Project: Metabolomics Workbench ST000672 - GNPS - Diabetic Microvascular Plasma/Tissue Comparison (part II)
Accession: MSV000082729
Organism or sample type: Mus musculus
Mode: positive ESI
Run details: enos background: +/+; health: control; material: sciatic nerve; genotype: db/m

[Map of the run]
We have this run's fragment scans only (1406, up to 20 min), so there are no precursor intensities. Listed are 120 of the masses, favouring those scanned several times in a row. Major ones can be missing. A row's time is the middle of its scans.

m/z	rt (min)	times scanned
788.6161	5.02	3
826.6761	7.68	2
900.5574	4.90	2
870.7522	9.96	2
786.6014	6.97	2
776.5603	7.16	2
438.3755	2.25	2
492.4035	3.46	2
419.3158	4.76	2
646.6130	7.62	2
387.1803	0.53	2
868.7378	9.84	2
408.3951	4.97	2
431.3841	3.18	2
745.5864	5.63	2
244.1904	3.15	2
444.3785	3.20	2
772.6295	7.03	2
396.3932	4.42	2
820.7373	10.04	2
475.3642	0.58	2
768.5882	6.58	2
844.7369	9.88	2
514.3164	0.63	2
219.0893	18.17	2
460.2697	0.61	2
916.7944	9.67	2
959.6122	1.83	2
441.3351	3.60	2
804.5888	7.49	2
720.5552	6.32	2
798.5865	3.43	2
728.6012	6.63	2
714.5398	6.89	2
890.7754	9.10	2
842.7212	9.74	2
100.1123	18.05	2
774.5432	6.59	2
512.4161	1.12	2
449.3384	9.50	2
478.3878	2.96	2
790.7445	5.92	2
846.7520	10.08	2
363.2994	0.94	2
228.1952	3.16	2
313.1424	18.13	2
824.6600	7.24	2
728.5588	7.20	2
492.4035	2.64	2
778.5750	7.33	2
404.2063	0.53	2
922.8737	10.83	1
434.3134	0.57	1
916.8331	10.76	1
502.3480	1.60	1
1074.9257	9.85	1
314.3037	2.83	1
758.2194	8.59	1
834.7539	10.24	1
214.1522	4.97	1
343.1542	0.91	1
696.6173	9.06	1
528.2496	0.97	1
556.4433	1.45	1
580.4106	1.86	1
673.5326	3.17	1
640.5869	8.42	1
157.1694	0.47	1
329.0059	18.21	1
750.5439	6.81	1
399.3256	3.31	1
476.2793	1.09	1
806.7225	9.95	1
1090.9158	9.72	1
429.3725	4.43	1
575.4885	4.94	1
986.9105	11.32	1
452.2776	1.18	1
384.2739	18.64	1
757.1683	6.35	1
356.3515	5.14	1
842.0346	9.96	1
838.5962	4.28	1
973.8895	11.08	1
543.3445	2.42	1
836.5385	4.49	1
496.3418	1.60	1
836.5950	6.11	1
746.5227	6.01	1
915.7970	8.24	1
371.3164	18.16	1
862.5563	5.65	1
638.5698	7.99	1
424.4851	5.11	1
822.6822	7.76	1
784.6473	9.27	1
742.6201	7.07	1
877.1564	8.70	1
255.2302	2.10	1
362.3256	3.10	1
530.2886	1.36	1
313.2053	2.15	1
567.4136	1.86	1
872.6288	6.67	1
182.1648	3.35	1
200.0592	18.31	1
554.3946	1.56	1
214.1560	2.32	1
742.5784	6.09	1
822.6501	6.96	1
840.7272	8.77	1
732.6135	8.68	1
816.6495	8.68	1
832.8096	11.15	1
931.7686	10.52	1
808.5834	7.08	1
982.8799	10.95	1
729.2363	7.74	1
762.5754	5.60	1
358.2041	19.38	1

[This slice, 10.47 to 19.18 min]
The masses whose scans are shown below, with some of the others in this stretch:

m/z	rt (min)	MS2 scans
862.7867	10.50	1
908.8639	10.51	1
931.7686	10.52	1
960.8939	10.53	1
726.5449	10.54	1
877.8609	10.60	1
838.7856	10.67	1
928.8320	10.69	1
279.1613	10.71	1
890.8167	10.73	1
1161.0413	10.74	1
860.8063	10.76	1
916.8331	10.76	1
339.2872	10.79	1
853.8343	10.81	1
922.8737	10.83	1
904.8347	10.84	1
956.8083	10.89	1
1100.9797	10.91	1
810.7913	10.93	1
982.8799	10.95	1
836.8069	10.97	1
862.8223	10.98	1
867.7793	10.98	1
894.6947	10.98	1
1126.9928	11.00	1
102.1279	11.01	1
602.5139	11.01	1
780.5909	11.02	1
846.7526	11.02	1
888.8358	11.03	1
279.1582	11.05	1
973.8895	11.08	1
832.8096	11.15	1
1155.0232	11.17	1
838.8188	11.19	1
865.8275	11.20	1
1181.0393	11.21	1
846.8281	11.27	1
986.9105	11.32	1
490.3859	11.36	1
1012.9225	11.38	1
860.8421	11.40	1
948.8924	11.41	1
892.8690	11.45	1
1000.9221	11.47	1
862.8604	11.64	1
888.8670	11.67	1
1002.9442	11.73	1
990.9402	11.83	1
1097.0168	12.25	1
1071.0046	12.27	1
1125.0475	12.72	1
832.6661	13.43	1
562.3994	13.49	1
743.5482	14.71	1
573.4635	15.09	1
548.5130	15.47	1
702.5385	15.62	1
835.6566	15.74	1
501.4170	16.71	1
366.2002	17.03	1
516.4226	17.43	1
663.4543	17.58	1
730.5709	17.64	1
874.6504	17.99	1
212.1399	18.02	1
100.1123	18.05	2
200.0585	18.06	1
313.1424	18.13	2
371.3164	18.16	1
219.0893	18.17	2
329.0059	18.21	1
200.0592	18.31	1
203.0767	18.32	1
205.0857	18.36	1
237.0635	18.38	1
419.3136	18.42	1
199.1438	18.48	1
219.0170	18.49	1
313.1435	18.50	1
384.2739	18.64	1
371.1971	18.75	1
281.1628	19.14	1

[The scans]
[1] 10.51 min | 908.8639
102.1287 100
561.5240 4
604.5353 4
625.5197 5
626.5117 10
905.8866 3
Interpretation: Ion formula probably C57H114NO6+. Estimated probability 0.66.

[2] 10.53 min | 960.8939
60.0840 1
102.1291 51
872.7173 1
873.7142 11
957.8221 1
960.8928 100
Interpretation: Ion formula probably C61H118NO6+. Estimated probability 0.52.

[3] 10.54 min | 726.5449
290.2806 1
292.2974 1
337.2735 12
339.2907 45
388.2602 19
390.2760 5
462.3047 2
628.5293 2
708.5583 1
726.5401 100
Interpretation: The ion is C41H77NO7P+. Estimated probability 1.00. Likely class: Glycerophospholipids.
Peaks:
- 337.2735 = C21H37O3+
- 339.2907 = C21H39O3+
- 388.2602 = C20H39NO4P+
- 390.2760 = C20H41NO4P+
- 726.5401 = C41H77NO7P+ precursor

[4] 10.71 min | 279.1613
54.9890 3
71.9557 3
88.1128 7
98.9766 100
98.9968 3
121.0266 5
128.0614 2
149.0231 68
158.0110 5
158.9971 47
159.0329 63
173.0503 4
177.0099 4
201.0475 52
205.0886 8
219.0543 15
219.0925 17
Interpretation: Likely calcium adduct ion: CaC10H27N2O4+. Estimated probability 0.73.

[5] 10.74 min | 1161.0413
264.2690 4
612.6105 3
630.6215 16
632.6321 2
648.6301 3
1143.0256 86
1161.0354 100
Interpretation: Likely formula C72H137NO9 ([M+H]+, ion C72H138NO9+). Estimated probability 0.76.
Peaks:
- 264.2690 = C18H34N+
- 1143.0256 = C72H136NO8+ (loss of H2O)
- 1161.0354 = C72H138NO9+ precursor

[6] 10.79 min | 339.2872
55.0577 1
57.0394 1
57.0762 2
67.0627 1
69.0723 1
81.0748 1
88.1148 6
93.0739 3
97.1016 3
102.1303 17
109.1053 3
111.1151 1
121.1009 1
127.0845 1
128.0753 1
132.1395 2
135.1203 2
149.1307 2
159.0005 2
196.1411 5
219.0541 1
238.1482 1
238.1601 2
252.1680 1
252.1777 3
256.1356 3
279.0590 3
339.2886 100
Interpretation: Small ions: 132.1395 C7H18NO+, 121.1009 C9H13+, 97.1016 C7H13+. No confident formula. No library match.

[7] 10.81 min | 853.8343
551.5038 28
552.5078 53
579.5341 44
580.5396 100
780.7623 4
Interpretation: Ion formula probably C53H109N2O5+. Another ion of the same compound would help confirm this.

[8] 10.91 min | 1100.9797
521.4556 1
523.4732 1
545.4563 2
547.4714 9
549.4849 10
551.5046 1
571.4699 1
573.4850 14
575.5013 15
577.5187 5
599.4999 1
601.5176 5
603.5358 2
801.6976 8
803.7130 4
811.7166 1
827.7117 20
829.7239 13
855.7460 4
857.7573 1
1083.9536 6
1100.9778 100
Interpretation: Ion formula probably C69H130NO8+.

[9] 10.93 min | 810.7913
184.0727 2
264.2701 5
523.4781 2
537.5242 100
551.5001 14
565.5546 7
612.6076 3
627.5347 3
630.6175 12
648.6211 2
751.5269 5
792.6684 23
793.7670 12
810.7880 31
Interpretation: Neutral losses: NH3 to 793.7670. No confident formula. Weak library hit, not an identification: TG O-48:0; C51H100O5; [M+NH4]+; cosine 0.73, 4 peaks.

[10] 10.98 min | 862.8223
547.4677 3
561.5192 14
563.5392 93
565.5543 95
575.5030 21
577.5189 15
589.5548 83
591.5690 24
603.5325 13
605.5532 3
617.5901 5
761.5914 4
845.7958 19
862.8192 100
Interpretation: C55H104O5, [M+NH4]+: TG O-52:2 or an isomer (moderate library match). (ether triacylglycerol).
Peaks:
- 563.5392 = C37H71O3+
- 565.5543 = C37H73O3+
- 589.5548 = C39H73O3+
- 591.5690 = C39H75O3+
- 845.7958 = C55H105O5+ (loss of NH3)
- 862.8192 = C55H108NO5+ precursor

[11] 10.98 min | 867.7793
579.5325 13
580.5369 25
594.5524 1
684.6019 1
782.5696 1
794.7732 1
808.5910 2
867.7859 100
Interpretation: Appears at about the same time as scan 10, and the two masses fit one molecule, C55H104O5, as [M+NH4]+ there and [M+Na]+ here. So this ion is probably C55H104NaO5+.

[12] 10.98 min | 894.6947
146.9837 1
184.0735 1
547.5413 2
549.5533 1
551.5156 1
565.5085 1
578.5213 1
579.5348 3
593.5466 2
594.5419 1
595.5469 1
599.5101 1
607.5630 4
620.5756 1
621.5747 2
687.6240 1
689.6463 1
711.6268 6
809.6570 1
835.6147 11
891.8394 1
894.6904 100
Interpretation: A weak lead: PC 42:1, C50H98NO8P, [M+Na]+. Estimated probability 0.69.
Peaks:
- 146.9837 = C4H4O4P+
- 551.5156 = C37H68NaO+
- 835.6147 = C47H89NaO8P+ (loss of C3H9N)
- 894.6904 = C50H98NNaO8P+ precursor

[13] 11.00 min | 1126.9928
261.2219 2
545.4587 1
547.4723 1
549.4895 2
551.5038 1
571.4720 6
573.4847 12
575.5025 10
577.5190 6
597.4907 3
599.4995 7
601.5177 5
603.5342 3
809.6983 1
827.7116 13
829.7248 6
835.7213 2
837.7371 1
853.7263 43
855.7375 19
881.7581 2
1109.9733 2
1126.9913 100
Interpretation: Ion formula probably C71H132NO8+. Estimated probability 0.67. Likely class: Glycerolipids.
Peaks:
- 261.2219 = C18H29O+
- 827.7116 = C53H95O6+
- 829.7248 = C53H97O6+
- 853.7263 = C55H97O6+
- 855.7375 = C54H97NO6+•
- 1109.9733 = C71H129O8+ (loss of NH3)
- 1126.9913 = C71H132NO8+ precursor

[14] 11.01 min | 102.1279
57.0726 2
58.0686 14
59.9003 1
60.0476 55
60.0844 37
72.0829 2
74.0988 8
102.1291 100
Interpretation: Ion formula probably C6H16N+. May be an in-source fragment. Much of the strong signal is not assigned to this ion.

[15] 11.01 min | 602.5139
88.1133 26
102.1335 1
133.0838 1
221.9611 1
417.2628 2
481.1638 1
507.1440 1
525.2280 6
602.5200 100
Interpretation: Small ions: 88.1133 C5H14N+. Tentative formulas, best first: C38H68NO4+, score 0.15. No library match.

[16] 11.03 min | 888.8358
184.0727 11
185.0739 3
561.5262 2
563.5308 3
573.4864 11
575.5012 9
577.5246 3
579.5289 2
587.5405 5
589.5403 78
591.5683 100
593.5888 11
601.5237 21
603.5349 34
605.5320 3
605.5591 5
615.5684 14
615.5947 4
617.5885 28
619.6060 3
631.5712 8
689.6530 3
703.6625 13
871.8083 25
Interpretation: The ion is C57H110NO5+. Estimated probability 0.97. Likely class: Glycerolipids. This scan alone may not settle the call.
Peaks:
- 575.5012 = C37H67O4+
- 587.5405 = C39H71O3+
- 589.5403 = C38H71NO3+•
- 591.5683 = C39H75O3+
- 593.5888 = C39H77O3+
- 603.5349 = C39H71O4+
- 615.5684 = C41H75O3+
- 617.5885 = C41H77O3+
- 631.5712 = C41H75O4+
- 703.6625 = C46H87O4+
- 871.8083 = C57H107O5+ (loss of NH3)

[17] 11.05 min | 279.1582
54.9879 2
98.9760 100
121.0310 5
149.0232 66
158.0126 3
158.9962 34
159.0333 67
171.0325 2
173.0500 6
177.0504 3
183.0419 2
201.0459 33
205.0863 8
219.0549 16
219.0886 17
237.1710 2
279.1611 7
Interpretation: Likely calcium adduct ion: CaC10H27N2O4+. Estimated probability 0.73.

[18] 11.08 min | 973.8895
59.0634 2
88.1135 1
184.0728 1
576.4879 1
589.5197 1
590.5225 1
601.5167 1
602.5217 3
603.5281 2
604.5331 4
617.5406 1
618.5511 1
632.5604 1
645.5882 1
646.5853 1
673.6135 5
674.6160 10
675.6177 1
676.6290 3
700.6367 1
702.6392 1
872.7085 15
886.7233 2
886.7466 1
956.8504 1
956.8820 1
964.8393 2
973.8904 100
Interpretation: The ion is C61H117N2O6+. Another ion of the same compound would help confirm this. Estimated probability 0.96.
Peaks:
- 603.5281 = C34H71N2O6+
- 604.5331 = C38H70NO4+
- 618.5511 = C39H72NO4+
- 632.5604 = C40H74NO4+
- 676.6290 = C43H82NO4+
- 702.6392 = C45H84NO4+
- 973.8904 = C61H117N2O6+ precursor

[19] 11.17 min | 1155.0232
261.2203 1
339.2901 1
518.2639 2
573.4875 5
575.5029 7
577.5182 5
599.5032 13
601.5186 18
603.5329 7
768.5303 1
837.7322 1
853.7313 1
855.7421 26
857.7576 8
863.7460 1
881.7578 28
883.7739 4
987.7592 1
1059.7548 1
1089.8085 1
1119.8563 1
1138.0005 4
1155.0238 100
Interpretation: Likely formula C73H132O8 ([M+NH4]+, ion C73H136NO8+). Estimated probability 0.99. Likely class: Glycerolipids.
Peaks:
- 855.7421 = C55H99O6+
- 857.7576 = C55H101O6+
- 881.7578 = C57H101O6+
- 883.7739 = C57H103O6+
- 1138.0005 = C73H133O8+ (loss of NH3)
- 1155.0238 = C73H136NO8+ precursor
Candidates for C73H132O8 [M+NH4]+, with the chance of each:
- CCCCCC=CCC=CCCCCCCCC(=O)OCC(COC(=O)CCCCCCCC=CCC=CCCCCC)OC(=O)CCCCCCCC(CCCCCCCCC)OC(=O)CCCCCCCCCCCCCCC 0.22
- CCCCCC=CCC=CCCCCCCCC(=O)OCC(COC(=O)CCCCCCCC=CCC=CCCCCC)OC(=O)CCCCCC(CCCCCCCCCCC)OC(=O)CCCCCCCCCCCCCCC 0.18
- CCCCCC=CCC=CCCCCCCCC(=O)OCC(COC(=O)CCCCCCCC=CCC=CCCCCC)OC(=O)CCCC(CCCCCCCCCCCCC)OC(=O)CCCCCCCCCCCCCCC 0.13
- other 0.47

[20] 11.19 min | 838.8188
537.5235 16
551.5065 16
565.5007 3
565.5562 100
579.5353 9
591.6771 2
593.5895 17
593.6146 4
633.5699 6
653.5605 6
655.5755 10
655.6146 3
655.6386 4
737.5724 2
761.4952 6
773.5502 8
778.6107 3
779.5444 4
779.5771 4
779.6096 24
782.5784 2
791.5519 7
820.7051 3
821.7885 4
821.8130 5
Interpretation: Ion formula probably C53H108NO5+.
Peaks:
- 537.5235 = C35H69O3+
- 565.5562 = C37H73O3+
- 593.5895 = C39H77O3+

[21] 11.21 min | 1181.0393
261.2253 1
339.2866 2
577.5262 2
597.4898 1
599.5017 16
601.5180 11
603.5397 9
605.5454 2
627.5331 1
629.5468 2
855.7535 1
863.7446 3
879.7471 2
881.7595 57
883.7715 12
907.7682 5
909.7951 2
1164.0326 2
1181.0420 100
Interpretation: Ion formula probably C75H138NO8+. Estimated probability 0.65. Likely class: Glycerolipids.
Peaks:
- 863.7446 = C57H99O5+
- 879.7471 = C57H99O6+
- 881.7595 = C57H101O6+
- 883.7715 = C57H103O6+
- 1181.0420 = C75H138NO8+ precursor

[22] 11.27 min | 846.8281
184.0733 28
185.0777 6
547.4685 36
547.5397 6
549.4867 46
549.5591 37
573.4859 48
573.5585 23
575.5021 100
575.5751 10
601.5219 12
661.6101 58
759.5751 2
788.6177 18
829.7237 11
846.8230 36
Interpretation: Ion formula probably C55H108NO4+. Another ion of the same compound would help confirm this.

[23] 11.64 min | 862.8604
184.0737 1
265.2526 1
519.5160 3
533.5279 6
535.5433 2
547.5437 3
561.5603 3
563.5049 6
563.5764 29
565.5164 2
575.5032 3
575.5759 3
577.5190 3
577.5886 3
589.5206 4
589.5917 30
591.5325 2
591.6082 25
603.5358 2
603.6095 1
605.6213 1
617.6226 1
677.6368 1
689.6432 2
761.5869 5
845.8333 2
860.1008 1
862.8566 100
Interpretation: No confident formula. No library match. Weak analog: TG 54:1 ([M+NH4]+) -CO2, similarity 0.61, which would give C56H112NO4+.

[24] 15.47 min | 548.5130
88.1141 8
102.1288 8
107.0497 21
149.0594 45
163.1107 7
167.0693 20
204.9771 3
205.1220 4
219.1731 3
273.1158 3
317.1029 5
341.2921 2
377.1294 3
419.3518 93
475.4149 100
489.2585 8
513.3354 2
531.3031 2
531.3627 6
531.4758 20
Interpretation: Small ions: 107.0497 C7H7O+, 102.1288 C6H16N+. No confident formula. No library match.

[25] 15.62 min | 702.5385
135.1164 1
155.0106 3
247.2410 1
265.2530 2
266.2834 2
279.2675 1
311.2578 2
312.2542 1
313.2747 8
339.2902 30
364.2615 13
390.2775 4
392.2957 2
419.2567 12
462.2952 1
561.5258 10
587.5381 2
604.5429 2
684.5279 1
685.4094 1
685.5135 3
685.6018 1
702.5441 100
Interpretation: [M+H]+ of C39H76NO7P. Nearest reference: PE O-34:2; the fit is partial. Compound class: ether phosphatidylethanolamine.
Peaks:
- 135.1164 = C10H15+
- 247.2410 = C18H31+
- 265.2530 = C18H33O+
- 266.2834 = C18H36N+
- 311.2578 = C19H35O3+
- 313.2747 = C19H37O3+
- 339.2902 = C21H39O3+
- 364.2615 = C18H39NO4P+
- 390.2775 = C20H41NO4P+
- 702.5441 = C39H77NO7P+ precursor

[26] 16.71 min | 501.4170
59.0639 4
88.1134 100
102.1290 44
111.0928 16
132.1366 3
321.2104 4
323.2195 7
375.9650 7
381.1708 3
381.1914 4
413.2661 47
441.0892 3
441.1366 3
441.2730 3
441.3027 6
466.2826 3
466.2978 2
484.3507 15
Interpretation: Small ions: 111.0928 C6H11N2+, 102.1290 C6H16N+, 88.1134 C5H14N+. No confident formula. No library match.

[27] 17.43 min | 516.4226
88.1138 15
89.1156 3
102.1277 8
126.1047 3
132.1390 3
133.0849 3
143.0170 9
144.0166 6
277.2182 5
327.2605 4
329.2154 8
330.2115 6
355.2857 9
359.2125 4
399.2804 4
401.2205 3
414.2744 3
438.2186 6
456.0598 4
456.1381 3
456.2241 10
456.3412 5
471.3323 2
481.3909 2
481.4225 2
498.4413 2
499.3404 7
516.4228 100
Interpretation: Small ions: 132.1390 C7H18NO+, 102.1277 C6H16N+. No confident formula. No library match.

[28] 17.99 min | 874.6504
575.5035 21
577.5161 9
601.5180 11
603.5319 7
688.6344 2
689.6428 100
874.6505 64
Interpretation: phosphatidylserine; PS 42:1; C48H92NO10P; [M+H]+.
Peaks:
- 575.5035 = C37H67O4+
- 577.5161 = C37H69O4+
- 601.5180 = C39H69O4+
- 689.6428 = C45H85O4+
- 874.6505 = C48H93NO10P+ precursor

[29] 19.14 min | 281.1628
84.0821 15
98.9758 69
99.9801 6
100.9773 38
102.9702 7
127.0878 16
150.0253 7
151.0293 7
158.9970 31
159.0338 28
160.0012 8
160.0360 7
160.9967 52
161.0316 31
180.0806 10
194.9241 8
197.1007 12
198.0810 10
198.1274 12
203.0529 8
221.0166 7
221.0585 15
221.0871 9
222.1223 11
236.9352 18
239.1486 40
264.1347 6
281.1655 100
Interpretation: Small ions: 127.0878 C6H11N2O+, 84.0821 C5H10N+. Often a marker: 84.0821 (lysine or pipecolate immonium); isomers are possible. No confident formula. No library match.

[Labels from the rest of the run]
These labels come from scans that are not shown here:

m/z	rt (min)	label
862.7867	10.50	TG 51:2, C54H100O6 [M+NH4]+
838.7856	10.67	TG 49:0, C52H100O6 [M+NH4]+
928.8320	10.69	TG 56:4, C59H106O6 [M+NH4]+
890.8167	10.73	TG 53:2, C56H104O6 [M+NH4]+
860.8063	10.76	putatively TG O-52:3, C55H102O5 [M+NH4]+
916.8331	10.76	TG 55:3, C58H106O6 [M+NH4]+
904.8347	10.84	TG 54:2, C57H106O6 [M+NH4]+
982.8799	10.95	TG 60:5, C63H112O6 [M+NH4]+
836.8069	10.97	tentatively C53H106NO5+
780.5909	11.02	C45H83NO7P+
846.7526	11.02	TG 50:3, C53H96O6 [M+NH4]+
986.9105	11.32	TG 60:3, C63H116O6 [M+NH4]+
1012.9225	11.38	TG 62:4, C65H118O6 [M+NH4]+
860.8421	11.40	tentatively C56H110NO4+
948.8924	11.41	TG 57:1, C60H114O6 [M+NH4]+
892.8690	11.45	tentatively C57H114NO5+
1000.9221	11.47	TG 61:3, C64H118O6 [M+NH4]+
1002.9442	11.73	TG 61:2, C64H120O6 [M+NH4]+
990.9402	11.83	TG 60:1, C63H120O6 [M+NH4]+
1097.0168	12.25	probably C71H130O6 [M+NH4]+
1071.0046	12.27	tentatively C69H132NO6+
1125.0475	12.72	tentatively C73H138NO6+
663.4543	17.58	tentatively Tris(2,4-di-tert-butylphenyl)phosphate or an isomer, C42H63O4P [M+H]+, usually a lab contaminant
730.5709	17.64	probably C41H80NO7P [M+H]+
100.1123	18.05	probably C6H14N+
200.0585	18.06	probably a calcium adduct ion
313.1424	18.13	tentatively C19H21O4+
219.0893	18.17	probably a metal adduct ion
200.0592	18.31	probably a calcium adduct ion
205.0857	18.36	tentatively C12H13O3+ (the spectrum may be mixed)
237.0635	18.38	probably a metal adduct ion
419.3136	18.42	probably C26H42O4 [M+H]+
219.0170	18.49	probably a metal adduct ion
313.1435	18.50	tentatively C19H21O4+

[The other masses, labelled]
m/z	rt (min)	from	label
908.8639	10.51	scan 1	tentatively C57H114NO6+
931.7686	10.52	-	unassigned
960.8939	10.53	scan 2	tentatively C61H118NO6+
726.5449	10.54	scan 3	C41H77NO7P+
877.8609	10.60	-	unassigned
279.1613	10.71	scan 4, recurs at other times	probably a calcium adduct ion (perhaps background, or a peak's tail)
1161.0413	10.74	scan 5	probably C72H137NO9 [M+H]+
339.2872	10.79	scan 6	unassigned
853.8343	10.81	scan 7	tentatively C53H109N2O5+
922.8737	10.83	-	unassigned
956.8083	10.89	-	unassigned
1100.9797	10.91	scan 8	tentatively C69H130NO8+
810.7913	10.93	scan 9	unassigned
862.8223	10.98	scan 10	tentatively TG O-52:2 or an isomer, C55H104O5 [M+NH4]+
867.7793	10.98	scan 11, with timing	probably [M+Na]+ of the molecule that gives 862.8223 (tentatively TG O-52:2 or an isomer)
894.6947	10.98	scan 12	tentatively PC 42:1, C50H98NO8P [M+Na]+
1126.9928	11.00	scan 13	tentatively C71H132NO8+
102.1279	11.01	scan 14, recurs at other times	tentatively C6H16N+ (the spectrum may be mixed) (perhaps background, or a peak's tail)
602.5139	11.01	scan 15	unassigned
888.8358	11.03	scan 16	probably C57H110NO5+
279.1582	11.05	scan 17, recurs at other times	probably a calcium adduct ion (perhaps background, or a peak's tail)
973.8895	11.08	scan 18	probably C61H117N2O6+
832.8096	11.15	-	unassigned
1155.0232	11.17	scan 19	probably C73H132O8 [M+NH4]+
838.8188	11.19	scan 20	tentatively C53H108NO5+
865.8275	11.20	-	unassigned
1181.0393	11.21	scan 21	tentatively C75H138NO8+
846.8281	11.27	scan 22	tentatively C55H108NO4+
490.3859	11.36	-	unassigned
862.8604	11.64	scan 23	unassigned
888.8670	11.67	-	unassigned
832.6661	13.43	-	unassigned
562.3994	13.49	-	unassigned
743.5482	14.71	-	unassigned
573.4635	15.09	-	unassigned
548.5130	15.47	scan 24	unassigned
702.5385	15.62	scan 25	tentatively PE O-34:2 or an isomer, C39H76NO7P [M+H]+
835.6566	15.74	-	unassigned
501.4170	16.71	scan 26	unassigned
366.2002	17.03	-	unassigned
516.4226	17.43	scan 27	unassigned
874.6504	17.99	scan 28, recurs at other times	PS 42:1, C48H92NO10P [M+H]+ (perhaps background, or a peak's tail)
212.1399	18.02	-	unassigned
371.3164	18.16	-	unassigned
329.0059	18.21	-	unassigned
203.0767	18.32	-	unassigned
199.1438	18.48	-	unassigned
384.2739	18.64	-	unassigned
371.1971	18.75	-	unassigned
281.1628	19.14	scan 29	unassigned

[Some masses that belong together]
- At 10.98 min, 2 masses probably come from one molecule, tentatively TG O-52:2 or an isomer (C55H104O5): 862.8223 [M+NH4]+ and 867.7793 [M+Na]+.